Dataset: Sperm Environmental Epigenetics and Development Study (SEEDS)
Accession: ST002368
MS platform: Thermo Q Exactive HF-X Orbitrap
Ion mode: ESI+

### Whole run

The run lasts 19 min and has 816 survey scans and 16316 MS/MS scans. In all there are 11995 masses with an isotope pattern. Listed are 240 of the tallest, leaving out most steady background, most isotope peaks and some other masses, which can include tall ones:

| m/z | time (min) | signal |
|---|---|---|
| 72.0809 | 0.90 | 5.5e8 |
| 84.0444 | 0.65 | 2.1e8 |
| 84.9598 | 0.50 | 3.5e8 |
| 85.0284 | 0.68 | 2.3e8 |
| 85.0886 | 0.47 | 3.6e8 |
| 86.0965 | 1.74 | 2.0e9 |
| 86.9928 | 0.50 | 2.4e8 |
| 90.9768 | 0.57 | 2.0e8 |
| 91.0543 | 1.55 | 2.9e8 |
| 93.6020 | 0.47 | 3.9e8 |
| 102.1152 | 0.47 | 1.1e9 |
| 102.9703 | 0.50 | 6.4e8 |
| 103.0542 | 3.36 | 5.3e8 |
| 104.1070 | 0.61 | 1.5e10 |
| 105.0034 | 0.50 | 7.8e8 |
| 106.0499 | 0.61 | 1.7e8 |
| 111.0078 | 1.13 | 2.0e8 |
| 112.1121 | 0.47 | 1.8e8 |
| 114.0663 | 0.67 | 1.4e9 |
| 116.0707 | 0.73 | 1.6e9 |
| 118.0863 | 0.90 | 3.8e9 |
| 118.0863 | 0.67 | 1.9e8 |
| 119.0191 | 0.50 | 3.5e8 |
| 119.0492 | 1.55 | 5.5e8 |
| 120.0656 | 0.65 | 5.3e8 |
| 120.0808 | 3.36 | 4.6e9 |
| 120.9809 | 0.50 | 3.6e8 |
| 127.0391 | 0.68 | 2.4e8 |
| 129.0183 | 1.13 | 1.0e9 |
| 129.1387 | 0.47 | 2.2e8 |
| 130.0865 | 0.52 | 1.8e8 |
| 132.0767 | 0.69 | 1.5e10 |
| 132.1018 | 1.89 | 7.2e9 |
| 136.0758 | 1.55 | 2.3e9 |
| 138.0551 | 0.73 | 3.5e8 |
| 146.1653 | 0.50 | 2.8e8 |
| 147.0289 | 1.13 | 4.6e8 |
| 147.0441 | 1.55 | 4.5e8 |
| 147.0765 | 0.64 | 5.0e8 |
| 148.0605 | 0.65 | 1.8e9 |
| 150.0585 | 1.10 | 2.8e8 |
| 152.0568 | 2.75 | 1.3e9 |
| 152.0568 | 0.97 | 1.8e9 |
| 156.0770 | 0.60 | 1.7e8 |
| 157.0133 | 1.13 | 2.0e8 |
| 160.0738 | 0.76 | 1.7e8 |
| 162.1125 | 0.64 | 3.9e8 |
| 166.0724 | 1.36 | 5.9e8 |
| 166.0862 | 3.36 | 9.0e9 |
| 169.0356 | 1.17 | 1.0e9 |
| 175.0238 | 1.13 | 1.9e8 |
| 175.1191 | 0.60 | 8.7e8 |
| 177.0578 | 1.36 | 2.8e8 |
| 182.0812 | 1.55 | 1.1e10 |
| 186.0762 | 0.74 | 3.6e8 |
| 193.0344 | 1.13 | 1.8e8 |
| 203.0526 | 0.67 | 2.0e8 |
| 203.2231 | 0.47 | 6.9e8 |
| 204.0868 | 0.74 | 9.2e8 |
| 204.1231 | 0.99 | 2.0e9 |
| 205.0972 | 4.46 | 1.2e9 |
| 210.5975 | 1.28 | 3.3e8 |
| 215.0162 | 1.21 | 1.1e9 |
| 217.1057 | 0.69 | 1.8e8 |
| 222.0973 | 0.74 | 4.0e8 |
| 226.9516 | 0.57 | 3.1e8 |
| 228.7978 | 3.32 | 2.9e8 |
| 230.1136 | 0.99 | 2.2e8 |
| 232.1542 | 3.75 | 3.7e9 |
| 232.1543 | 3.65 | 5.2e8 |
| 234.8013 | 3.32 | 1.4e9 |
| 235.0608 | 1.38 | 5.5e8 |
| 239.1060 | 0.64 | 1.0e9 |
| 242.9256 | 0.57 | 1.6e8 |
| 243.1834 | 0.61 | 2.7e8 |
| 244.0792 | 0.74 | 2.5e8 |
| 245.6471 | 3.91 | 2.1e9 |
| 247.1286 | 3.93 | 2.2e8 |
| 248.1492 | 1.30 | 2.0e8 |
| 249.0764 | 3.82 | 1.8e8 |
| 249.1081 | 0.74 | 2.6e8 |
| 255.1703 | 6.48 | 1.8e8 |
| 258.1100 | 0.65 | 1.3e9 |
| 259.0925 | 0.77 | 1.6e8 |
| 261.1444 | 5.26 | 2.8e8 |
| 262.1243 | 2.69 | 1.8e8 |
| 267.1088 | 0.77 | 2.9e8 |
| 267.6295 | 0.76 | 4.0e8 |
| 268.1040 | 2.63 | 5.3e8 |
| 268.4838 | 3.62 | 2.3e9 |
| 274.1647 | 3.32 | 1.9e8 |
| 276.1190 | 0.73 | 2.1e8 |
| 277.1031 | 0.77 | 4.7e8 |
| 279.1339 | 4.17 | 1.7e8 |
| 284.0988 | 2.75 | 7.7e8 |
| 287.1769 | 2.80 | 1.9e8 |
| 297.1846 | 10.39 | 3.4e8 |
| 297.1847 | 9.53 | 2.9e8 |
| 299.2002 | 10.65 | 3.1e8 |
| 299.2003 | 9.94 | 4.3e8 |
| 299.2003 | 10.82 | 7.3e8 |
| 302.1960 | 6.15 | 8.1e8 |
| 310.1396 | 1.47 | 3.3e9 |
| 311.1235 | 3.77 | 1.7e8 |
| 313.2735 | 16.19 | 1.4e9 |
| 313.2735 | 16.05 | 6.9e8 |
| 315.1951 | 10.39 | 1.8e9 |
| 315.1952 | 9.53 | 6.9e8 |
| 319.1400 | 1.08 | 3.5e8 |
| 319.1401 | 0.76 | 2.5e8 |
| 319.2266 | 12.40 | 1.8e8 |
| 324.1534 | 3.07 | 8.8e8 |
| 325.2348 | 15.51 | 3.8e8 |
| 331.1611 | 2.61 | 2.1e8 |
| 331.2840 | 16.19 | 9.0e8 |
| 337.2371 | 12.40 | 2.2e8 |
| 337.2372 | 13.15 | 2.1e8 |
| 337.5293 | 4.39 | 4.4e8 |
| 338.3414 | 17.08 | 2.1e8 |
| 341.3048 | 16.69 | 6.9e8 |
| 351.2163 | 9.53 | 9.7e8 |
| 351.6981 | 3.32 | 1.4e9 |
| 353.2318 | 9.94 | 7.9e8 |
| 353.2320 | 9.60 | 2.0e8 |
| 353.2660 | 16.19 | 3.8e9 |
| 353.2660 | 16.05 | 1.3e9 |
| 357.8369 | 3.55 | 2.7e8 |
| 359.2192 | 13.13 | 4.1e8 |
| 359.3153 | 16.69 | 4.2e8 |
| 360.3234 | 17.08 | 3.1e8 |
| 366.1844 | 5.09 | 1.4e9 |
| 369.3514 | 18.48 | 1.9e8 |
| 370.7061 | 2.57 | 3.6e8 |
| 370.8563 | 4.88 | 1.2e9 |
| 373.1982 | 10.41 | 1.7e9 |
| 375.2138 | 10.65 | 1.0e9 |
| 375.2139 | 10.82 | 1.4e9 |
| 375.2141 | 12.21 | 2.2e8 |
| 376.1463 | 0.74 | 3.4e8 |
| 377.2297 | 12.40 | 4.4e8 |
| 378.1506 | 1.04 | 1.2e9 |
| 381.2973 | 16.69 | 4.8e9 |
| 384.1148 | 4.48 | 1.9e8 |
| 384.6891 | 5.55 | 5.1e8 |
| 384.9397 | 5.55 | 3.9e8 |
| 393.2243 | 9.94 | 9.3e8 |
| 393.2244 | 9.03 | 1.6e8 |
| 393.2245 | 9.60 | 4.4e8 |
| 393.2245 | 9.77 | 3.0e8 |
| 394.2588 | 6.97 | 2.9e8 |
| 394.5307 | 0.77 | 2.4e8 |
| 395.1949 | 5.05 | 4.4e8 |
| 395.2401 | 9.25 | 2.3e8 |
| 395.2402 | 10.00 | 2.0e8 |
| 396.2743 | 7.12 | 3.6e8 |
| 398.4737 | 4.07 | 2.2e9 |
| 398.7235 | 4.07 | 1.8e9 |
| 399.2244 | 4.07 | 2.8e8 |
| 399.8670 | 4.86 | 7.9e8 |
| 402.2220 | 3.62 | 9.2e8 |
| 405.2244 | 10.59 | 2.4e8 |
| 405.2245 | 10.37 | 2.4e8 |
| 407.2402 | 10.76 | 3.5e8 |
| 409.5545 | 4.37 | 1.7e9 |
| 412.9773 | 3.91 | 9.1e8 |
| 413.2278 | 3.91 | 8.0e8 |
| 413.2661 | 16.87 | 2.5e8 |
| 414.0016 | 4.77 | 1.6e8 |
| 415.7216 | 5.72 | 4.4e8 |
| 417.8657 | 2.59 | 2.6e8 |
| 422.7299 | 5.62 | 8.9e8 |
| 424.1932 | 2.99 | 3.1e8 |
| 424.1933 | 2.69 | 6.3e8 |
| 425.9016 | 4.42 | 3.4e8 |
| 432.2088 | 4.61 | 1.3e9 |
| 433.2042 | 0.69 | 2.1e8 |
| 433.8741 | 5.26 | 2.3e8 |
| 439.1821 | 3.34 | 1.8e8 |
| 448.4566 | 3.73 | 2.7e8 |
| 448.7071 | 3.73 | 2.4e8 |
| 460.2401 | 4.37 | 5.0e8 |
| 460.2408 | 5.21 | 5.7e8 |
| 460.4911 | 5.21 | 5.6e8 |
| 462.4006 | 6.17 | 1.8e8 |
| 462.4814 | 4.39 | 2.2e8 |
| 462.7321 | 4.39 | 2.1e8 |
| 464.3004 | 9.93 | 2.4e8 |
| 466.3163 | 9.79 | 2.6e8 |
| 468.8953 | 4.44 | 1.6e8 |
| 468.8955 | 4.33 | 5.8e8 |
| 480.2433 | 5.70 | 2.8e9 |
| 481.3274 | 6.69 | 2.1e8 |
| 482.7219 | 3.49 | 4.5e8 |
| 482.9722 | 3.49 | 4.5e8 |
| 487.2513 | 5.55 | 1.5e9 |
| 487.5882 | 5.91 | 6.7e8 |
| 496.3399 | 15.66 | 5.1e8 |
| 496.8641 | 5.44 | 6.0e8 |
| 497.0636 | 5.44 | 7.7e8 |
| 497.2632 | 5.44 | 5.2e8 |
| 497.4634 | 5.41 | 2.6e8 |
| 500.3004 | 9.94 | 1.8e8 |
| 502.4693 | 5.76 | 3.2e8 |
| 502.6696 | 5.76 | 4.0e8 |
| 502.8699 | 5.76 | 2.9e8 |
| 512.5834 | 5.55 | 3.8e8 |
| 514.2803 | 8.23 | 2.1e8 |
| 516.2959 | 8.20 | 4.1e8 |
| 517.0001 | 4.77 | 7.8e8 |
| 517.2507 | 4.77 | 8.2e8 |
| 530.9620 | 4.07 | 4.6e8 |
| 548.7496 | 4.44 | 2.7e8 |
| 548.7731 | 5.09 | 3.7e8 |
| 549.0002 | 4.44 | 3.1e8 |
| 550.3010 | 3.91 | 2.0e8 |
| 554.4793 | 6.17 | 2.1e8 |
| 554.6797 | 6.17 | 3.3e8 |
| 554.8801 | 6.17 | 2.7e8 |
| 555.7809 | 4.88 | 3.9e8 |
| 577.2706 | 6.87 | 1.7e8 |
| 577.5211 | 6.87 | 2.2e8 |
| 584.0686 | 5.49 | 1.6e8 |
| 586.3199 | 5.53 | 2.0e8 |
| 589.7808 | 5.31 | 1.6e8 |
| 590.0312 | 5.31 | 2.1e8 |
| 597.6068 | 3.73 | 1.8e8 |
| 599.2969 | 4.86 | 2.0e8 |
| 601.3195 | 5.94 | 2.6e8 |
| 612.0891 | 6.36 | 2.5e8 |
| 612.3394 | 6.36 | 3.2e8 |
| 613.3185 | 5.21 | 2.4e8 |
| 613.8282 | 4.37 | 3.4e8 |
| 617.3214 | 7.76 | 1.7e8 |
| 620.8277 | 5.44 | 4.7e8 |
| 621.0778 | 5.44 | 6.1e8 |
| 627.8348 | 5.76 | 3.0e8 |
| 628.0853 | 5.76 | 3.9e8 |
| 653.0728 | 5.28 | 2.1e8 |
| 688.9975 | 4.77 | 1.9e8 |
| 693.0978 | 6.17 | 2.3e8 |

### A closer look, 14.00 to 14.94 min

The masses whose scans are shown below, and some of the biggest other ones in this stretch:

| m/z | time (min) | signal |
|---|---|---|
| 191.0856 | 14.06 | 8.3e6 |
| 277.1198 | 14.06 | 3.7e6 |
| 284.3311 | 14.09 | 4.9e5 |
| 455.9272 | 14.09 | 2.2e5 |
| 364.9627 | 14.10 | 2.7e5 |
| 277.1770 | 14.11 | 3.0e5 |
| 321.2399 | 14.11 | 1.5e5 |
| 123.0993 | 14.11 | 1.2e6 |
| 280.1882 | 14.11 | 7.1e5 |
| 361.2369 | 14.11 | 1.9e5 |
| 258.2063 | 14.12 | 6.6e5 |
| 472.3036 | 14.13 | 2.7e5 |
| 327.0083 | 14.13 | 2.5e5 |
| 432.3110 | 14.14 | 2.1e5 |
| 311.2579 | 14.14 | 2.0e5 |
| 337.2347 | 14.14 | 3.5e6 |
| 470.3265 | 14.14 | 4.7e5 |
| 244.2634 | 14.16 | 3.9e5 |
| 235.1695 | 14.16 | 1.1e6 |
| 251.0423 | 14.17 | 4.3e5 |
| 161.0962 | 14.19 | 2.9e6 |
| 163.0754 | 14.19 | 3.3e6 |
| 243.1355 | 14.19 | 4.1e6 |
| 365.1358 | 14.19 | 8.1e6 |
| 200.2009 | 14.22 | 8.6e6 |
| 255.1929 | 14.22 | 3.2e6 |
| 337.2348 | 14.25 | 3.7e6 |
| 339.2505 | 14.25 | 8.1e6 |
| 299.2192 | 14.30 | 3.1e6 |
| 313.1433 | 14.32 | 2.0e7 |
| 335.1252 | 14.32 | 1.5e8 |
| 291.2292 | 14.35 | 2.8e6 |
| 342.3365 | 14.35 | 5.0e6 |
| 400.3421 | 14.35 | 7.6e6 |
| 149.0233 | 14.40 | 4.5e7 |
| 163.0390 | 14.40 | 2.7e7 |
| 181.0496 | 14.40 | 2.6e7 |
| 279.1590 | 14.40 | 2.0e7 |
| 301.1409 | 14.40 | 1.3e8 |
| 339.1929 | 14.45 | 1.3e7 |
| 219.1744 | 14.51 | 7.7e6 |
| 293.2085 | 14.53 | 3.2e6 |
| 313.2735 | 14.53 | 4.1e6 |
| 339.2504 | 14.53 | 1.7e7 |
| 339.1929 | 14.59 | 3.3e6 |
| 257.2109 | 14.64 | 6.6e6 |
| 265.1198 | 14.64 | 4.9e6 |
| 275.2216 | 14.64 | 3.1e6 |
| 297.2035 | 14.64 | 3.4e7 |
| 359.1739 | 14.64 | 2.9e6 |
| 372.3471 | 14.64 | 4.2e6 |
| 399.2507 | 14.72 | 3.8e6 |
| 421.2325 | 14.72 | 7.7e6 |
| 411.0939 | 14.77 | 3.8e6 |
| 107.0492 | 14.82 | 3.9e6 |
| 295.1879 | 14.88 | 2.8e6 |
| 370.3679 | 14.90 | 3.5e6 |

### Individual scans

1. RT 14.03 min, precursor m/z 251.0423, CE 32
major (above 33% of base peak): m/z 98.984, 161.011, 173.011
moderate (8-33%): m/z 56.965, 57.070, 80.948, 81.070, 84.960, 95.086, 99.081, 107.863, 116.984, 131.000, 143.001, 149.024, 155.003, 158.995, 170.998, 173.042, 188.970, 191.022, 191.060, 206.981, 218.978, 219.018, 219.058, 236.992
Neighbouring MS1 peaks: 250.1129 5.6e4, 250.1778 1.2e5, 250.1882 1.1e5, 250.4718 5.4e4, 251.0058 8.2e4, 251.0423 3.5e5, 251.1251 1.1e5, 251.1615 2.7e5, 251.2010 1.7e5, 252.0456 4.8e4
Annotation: Likely metal adduct ion. (p = 0.53) The spectrum may be mixed.

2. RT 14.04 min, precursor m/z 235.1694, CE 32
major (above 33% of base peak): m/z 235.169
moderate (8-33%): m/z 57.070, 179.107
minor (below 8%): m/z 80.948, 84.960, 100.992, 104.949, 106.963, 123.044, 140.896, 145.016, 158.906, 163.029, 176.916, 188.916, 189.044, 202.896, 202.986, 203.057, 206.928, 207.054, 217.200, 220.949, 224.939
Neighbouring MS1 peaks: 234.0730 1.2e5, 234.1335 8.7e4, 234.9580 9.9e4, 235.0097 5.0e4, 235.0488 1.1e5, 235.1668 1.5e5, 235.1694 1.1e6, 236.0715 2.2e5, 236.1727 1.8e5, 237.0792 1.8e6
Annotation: Composition C15H23O2+; not identified further. A better scan would help confirm this. (p = 0.98).
Fragment ions: m/z 57.070 C4H9+ loss of C11H14O2; m/z 123.044 C7H7O2+ loss of C8H16; m/z 179.107 C11H15O2+ loss of C4H8; m/z 235.169 C15H23O2+ precursor
Chance of each structure for C15H22O2 [M+H]+: Petasol, C=C(C)C1CC2(C)C(=CC1=O)CCC(O)C2C 0.13; 3,5-Ditert-butyl-4-hydroxybenzaldehyde, CC(C)(C)c1cc(C=O)cc(C(C)(C)C)c1O 0.05; something else 0.82

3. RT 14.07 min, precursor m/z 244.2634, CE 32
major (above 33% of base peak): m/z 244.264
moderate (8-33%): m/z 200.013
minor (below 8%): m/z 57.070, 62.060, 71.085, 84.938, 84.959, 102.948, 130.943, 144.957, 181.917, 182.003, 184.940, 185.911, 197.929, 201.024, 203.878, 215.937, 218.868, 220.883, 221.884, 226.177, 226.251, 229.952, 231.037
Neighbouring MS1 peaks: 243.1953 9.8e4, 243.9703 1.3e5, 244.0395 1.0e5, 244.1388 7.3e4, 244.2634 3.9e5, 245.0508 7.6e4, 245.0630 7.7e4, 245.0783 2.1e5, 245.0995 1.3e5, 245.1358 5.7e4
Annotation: Likely formula C15H33NO ([M+H]+, ion C15H34NO+).

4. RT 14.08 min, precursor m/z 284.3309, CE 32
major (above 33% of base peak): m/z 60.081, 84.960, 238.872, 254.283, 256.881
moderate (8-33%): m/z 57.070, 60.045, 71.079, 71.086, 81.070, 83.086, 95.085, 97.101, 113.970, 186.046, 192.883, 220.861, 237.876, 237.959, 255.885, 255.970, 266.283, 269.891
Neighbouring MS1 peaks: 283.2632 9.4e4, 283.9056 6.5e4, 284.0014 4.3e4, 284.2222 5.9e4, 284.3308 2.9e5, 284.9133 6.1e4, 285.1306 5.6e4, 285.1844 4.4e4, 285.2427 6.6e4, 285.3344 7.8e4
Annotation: Fragments with one fitting formula: 83.086 C6H11+, 81.070 C6H9+, 71.086 C5H11+, 60.081 C3H10N+, 60.045 C2H6NO+, 57.070 C4H9+. Formula: undetermined. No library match.

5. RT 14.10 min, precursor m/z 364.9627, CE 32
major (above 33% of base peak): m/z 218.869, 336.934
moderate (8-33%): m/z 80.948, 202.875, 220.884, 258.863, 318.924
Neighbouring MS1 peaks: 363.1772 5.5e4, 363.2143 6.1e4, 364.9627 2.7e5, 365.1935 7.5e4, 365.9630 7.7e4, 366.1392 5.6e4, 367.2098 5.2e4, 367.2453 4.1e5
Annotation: Likely inorganic or metal-containing ion. (p = 0.80)

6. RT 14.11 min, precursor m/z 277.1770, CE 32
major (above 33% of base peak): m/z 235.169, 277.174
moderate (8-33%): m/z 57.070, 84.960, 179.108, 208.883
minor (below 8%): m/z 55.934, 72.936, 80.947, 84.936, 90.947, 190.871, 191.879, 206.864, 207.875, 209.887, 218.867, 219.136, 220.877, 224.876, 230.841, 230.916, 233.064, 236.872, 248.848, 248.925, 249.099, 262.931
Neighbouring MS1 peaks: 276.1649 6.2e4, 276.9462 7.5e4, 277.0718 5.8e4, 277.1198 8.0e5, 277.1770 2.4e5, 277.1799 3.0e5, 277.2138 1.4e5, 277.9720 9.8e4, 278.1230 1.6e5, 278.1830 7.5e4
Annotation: Likely inorganic or metal-containing ion. (p = 0.80) The spectrum may be mixed.

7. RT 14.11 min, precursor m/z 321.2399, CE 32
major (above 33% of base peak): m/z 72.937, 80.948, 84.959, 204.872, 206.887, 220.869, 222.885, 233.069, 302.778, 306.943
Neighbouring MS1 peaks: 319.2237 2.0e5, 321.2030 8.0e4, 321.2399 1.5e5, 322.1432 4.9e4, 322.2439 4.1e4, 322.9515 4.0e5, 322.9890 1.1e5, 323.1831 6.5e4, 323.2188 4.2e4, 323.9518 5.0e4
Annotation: Composition C18H34NaO3+; not identified further. This ion alone may not settle the call.

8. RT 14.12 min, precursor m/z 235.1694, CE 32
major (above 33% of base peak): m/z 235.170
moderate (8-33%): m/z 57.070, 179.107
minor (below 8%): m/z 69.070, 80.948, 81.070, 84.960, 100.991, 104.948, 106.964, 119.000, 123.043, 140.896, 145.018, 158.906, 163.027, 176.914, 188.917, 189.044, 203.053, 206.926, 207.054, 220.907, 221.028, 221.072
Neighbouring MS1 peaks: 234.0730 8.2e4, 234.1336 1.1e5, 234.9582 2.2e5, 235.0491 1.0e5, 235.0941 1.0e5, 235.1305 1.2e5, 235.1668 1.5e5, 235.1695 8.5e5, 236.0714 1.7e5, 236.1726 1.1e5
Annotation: Composition C15H23O2+; not identified further. (p = 0.98).
Fragment ions: m/z 57.070 C4H9+ loss of C11H14O2; m/z 69.070 C5H9+ loss of C10H14O2; m/z 81.070 C6H9+ loss of C9H14O2; m/z 179.107 C11H15O2+ loss of C4H8; m/z 235.170 C15H23O2+ precursor
Chance of each structure for C15H22O2 [M+H]+: Petasol, C=C(C)C1CC2(C)C(=CC1=O)CCC(O)C2C 0.18; 3,5-Ditert-butyl-4-hydroxybenzaldehyde, CC(C)(C)c1cc(C=O)cc(C(C)(C)C)c1O 0.15; 3,5-Di-tert-butylsalicylaldehyde, CC(C)(C)c1cc(C=O)c(O)c(C(C)(C)C)c1 0.04; something else 0.63

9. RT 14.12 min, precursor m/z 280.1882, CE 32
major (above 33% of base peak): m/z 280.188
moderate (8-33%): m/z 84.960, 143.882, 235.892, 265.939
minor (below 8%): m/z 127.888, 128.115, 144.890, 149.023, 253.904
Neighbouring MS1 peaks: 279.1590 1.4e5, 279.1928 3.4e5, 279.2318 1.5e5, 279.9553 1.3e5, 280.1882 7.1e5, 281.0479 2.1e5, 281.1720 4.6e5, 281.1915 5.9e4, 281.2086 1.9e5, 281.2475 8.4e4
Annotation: Composition C14H27NNaO3+; not identified further. This ion alone may not settle the call.

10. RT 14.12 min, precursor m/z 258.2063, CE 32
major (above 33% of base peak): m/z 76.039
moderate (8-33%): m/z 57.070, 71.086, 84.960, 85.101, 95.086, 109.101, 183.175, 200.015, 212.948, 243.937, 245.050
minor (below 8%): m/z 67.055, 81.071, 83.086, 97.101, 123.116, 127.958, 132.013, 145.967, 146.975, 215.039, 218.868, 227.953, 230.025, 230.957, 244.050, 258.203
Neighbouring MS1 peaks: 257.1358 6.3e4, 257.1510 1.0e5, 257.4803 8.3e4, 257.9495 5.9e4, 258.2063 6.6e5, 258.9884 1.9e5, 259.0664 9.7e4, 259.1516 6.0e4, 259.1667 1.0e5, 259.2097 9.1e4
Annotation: [M+H]+ of C14H27NO3; probably N-Lauroylglycine, CCCCCCCCCCCC(=O)NCC(=O)O or a near isomer. (p = 0.87). Likely class: Carboxylic acids and derivatives.
Fragment ions: m/z 57.070 C4H9+; m/z 71.086 C5H11+ loss of C9H17NO3; m/z 76.039 C2H6NO2+ loss of C12H22O; m/z 81.071 C6H9+ loss of C8H19NO3; m/z 83.086 C6H11+ loss of C8H17NO3; m/z 85.101 C6H13+ loss of C8H15NO3; m/z 95.086 C7H11+ loss of C7H17NO3; m/z 109.101 C8H13+ loss of C6H15NO3; m/z 123.116 C9H15+ loss of C5H13NO3; m/z 183.175 C12H23O+ loss of C2H5NO2

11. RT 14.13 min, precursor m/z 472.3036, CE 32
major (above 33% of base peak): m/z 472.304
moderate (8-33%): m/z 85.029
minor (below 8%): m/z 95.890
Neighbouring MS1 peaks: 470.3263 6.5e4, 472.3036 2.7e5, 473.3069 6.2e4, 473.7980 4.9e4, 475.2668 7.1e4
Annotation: [M+Na]+ of C26H43NO5; best candidate, uncertain: glycodeoxycholic acid, CC(CCC(=O)NCC(=O)O)C1CCC2C3CCC4CC(O)CCC4(C)C3CC(O)C12C. (p = 0.51). Likely class: Steroids and steroid derivatives. A better scan would help confirm this.
Fragment ions: m/z 85.029 C4H5O2+; m/z 472.304 C26H43NNaO5+ precursor
Chance of each structure for C26H43NO5 [M+Na]+: glycodeoxycholic acid, CC(CCC(=O)NCC(=O)O)C1CCC2C3CCC4CC(O)CCC4(C)C3CC(O)C12C 0.51; Glycoursodeoxycholic acid, CC(CCC(=O)NCC(=O)O)C1CCC2C3C(O)CC4CC(O)CCC4(C)C3CCC12C 0.07; Glycohyodeoxycholic acid, CC(CCC(=O)NCC(=O)O)C1CCC2C3CC(O)C4CC(O)CCC4(C)C3CCC12C 0.04; something else 0.38

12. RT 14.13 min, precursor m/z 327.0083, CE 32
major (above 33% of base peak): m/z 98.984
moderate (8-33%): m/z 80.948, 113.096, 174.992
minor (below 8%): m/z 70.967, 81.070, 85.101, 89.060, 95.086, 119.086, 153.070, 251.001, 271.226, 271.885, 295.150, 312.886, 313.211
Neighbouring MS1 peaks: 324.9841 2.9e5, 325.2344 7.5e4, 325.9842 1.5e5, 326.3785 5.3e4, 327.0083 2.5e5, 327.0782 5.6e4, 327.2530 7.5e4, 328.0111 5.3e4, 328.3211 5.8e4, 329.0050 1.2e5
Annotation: Tentative composition C9H19Cl3O4P+. (p = 0.80).
Fragment ions: m/z 81.070 C6H9+; m/z 85.101 C6H13+; m/z 95.086 C7H11+; m/z 113.096 C7H13O+; m/z 119.086 C9H11+
Chance of each structure for C9H18Cl3O4P [M+H]+: Tris(2-chloropropyl) phosphate, CC(Cl)COP(=O)(OCC(C)Cl)OCC(C)Cl 0.18; Tris(1-chloro-2-propyl)phosphate, CC(CCl)OP(=O)(OC(C)CCl)OC(C)CCl 0.17; bis(1-chloropropan-2-yl) 2-chloropropyl phosphate, CC(Cl)COP(=O)(OC(C)CCl)OC(C)CCl 0.06; 1-chloropropan-2-yl bis(2-chloropropyl) phosphate, CC(Cl)COP(=O)(OCC(C)Cl)OC(C)CCl 0.04; Tris(3-chloropropyl) phosphate, O=P(OCCCCl)(OCCCCl)OCCCCl 0.04; something else 0.51

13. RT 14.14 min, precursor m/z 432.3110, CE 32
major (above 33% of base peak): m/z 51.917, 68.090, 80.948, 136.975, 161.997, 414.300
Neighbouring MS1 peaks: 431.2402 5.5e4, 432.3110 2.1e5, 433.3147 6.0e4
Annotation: Tentative composition C26H42NO4+. Some main peaks are unassigned, so the spectrum may be mixed.

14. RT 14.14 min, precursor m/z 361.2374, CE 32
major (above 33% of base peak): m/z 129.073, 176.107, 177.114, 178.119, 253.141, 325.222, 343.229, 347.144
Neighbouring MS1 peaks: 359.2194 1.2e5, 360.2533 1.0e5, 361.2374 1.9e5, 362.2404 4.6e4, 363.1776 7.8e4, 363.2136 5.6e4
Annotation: Tentative composition C22H33O4+.

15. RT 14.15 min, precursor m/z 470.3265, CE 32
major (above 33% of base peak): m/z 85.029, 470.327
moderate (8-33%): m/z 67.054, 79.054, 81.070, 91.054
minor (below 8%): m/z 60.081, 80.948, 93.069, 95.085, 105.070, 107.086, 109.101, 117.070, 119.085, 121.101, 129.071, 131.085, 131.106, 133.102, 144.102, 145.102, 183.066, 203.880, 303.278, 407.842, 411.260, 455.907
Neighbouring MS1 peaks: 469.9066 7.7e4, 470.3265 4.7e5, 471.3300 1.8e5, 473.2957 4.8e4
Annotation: Composition C29H44NO4+; not identified further. (p = 0.99). Likely class: Fatty Acyls.
Fragment ions: m/z 60.081 C3H10N+; m/z 67.054 C5H7+; m/z 79.054 C6H7+; m/z 81.070 C6H9+; m/z 85.029 C4H5O2+; m/z 91.054 C7H7+; m/z 93.069 C7H9+; m/z 95.085 C7H11+; m/z 105.070 C8H9+; m/z 107.086 C8H11+; m/z 117.070 C9H9+; m/z 121.101 C9H13+; m/z 131.085 C10H11+; m/z 133.102 C10H13+; m/z 144.102 C7H14NO2+; m/z 470.327 C29H44NO4+ precursor

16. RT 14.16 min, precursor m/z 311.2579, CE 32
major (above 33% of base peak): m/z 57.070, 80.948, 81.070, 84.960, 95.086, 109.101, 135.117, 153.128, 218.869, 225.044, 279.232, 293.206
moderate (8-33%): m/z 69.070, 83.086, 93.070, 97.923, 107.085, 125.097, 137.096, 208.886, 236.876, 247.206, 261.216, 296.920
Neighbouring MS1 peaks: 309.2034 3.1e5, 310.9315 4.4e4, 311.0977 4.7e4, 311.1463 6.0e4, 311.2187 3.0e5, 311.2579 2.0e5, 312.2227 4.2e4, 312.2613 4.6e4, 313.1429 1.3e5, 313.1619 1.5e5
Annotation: Composition C19H35O3+; not identified further. (p = 0.94).
Fragment ions: m/z 57.070 C4H9+; m/z 69.070 C5H9+; m/z 81.070 C6H9+; m/z 83.086 C6H11+; m/z 93.070 C7H9+; m/z 95.086 C7H11+; m/z 107.085 C8H11+; m/z 109.101 C8H13+; m/z 125.097 C8H13O+ loss of C11H22O2; m/z 135.117 C10H15+ loss of C9H20O3; m/z 137.096 C9H13O+ loss of C10H22O2; m/z 153.128 C10H17O+ loss of C9H18O2; m/z 247.206 C17H27O+; m/z 279.232 C18H31O2+ loss of CH4O
Chance of each structure for C19H34O3 [M+H]+: S-Methoprene, COC(C)(C)CCCC(C)CC=CC(C)=CC(=O)OC(C)C 0.39; 3-oxo-2-pentylcyclopentane-1-octanoic acid methyl ester, CCCCCC1C(=O)CCC1CCCCCCCC(=O)OC 0.06; something else 0.55

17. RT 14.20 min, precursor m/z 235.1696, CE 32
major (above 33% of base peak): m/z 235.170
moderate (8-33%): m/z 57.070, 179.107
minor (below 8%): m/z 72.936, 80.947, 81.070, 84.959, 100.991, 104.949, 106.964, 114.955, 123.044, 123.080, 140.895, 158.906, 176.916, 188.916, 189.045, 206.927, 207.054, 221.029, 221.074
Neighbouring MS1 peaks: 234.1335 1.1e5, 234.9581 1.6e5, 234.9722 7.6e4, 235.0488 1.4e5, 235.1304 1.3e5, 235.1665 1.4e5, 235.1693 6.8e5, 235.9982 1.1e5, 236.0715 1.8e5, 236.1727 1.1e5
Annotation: Composition C15H23O2+; not identified further. (p = 0.96).
Fragment ions: m/z 57.070 C4H9+ loss of C11H14O2; m/z 81.070 C6H9+ loss of C9H14O2; m/z 123.044 C7H7O2+ loss of C8H16; m/z 123.080 C8H11O+ loss of C7H12O; m/z 179.107 C11H15O2+ loss of C4H8; m/z 235.170 C15H23O2+ precursor
Chance of each structure for C15H22O2 [M+H]+: Petasol, C=C(C)C1CC2(C)C(=CC1=O)CCC(O)C2C 0.16; 3,5-Ditert-butyl-4-hydroxybenzaldehyde, CC(C)(C)c1cc(C=O)cc(C(C)(C)C)c1O 0.11; something else 0.73

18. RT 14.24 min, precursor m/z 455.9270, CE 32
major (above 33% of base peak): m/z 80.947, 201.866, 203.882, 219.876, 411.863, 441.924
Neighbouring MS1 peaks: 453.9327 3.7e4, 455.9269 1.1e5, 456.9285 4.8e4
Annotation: Likely inorganic or metal-containing ion. (p = 0.80)

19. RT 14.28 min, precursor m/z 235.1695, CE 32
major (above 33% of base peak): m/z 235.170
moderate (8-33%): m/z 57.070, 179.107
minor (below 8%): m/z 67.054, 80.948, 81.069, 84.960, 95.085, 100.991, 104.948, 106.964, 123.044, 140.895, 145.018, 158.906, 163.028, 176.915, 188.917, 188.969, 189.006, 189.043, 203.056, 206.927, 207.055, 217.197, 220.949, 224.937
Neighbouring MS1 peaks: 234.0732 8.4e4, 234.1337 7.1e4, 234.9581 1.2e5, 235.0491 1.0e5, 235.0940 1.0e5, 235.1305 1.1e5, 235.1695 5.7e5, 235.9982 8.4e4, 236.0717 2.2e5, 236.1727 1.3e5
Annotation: Composition C15H23O2+; not identified further. (p = 0.99).
Fragment ions: m/z 57.070 C4H9+ loss of C11H14O2; m/z 67.054 C5H7+ loss of C10H16O2; m/z 81.069 C6H9+ loss of C9H14O2; m/z 95.085 C7H11+ loss of C8H12O2; m/z 123.044 C7H7O2+ loss of C8H16; m/z 179.107 C11H15O2+ loss of C4H8; m/z 235.170 C15H23O2+ precursor
Chance of each structure for C15H22O2 [M+H]+: Petasol, C=C(C)C1CC2(C)C(=CC1=O)CCC(O)C2C 0.22; 3,5-Ditert-butyl-4-hydroxybenzaldehyde, CC(C)(C)c1cc(C=O)cc(C(C)(C)C)c1O 0.09; something else 0.69

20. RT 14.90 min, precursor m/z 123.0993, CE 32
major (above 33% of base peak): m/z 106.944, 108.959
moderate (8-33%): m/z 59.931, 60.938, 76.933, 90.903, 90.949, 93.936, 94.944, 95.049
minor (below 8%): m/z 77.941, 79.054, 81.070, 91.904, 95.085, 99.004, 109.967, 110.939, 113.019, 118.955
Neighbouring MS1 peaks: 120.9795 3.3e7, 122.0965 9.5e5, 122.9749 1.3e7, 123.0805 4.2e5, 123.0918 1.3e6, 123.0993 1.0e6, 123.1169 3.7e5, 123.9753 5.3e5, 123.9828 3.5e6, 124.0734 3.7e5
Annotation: Formula: undetermined. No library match. The spectrum may be mixed.

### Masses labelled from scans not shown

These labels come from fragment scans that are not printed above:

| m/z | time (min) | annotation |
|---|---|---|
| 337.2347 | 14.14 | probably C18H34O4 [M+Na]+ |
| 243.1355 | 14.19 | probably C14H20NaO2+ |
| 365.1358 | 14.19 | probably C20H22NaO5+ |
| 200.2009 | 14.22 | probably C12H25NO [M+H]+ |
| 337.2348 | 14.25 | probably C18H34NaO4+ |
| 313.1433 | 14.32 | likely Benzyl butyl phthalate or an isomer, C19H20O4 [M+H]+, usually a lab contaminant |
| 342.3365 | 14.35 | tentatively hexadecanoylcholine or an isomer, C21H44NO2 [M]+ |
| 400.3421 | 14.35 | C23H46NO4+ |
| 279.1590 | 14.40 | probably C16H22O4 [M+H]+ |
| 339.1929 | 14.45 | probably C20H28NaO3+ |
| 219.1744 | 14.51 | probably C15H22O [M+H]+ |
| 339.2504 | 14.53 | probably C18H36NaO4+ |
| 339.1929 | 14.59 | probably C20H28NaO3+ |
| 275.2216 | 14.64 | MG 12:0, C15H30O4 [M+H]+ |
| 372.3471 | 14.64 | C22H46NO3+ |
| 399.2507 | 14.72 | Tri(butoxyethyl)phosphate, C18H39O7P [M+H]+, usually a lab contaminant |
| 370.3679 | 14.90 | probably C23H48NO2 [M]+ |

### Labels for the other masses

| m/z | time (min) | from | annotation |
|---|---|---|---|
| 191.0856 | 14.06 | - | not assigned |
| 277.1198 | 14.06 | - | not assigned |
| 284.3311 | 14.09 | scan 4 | not assigned |
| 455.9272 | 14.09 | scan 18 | probably an inorganic or metal-containing ion |
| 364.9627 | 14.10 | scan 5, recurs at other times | probably an inorganic or metal-containing ion (perhaps background, or a peak's tail) |
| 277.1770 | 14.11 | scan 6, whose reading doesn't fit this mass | not assigned |
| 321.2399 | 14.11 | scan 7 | probably C18H34NaO3+ |
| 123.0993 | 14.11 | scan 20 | not assigned |
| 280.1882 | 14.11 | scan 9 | probably C14H27NNaO3+ |
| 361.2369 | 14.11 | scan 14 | tentatively C22H33O4+ |
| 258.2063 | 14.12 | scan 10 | likely N-Lauroylglycine or an isomer, C14H27NO3 [M+H]+ |
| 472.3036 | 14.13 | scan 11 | tentatively glycodeoxycholic acid, C26H43NO5 [M+Na]+ |
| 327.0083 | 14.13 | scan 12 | tentatively C9H19Cl3O4P+ |
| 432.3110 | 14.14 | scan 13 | tentatively C26H42NO4+ (the spectrum may be mixed) |
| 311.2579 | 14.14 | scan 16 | C19H35O3+ |
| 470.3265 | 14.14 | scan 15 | C29H44NO4+ |
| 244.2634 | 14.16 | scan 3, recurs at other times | probably C15H33NO [M+H]+ (perhaps background, or a peak's tail) |
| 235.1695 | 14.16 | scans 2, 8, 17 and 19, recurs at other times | probably C15H23O2+ (perhaps background, or a peak's tail) |
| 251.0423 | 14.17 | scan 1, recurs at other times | probably a metal adduct ion (perhaps background, or a peak's tail) |
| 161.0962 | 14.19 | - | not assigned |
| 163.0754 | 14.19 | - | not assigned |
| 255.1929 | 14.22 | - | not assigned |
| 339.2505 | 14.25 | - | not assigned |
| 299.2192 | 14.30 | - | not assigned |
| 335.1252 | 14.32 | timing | probably [M+Na]+ of the molecule that gives 313.1433 (likely Benzyl butyl phthalate or an isomer), usually a lab contaminant |
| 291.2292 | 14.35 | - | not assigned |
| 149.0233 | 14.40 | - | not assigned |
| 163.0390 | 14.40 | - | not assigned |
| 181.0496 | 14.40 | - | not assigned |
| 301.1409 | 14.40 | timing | probably [M+Na]+ of the molecule that gives 279.1590 (C16H22O4) |
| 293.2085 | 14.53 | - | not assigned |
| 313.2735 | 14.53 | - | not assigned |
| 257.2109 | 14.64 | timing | probably [M+H-H2O]+ of the molecule that gives 275.2216 (MG 12:0) |
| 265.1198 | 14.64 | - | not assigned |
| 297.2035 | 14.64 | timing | probably [M+Na]+ of the molecule that gives 275.2216 (MG 12:0) |
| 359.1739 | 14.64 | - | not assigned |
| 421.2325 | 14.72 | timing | probably [M+Na]+ of the molecule that gives 399.2507 (Tri(butoxyethyl)phosphate), usually a lab contaminant |
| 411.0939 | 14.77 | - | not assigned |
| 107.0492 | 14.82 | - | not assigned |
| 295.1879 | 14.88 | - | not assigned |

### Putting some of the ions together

- At 14.32 min, 2 masses probably come from one molecule, likely Benzyl butyl phthalate or an isomer (C19H20O4), usually a lab contaminant: 313.1433 [M+H]+ and 335.1252 [M+Na]+.
- At 14.40 min, 2 masses probably come from one molecule, C16H22O4: 279.1590 [M+H]+ and 301.1409 [M+Na]+.
- At 14.64 min, 3 masses probably come from one molecule, MG 12:0 (C15H30O4): 275.2216 [M+H]+, 297.2035 [M+Na]+ and 257.2109 [M+H-H2O]+.
- At 14.72 min, 2 masses probably come from one molecule, Tri(butoxyethyl)phosphate (C18H39O7P), usually a lab contaminant: 399.2507 [M+H]+ and 421.2325 [M+Na]+.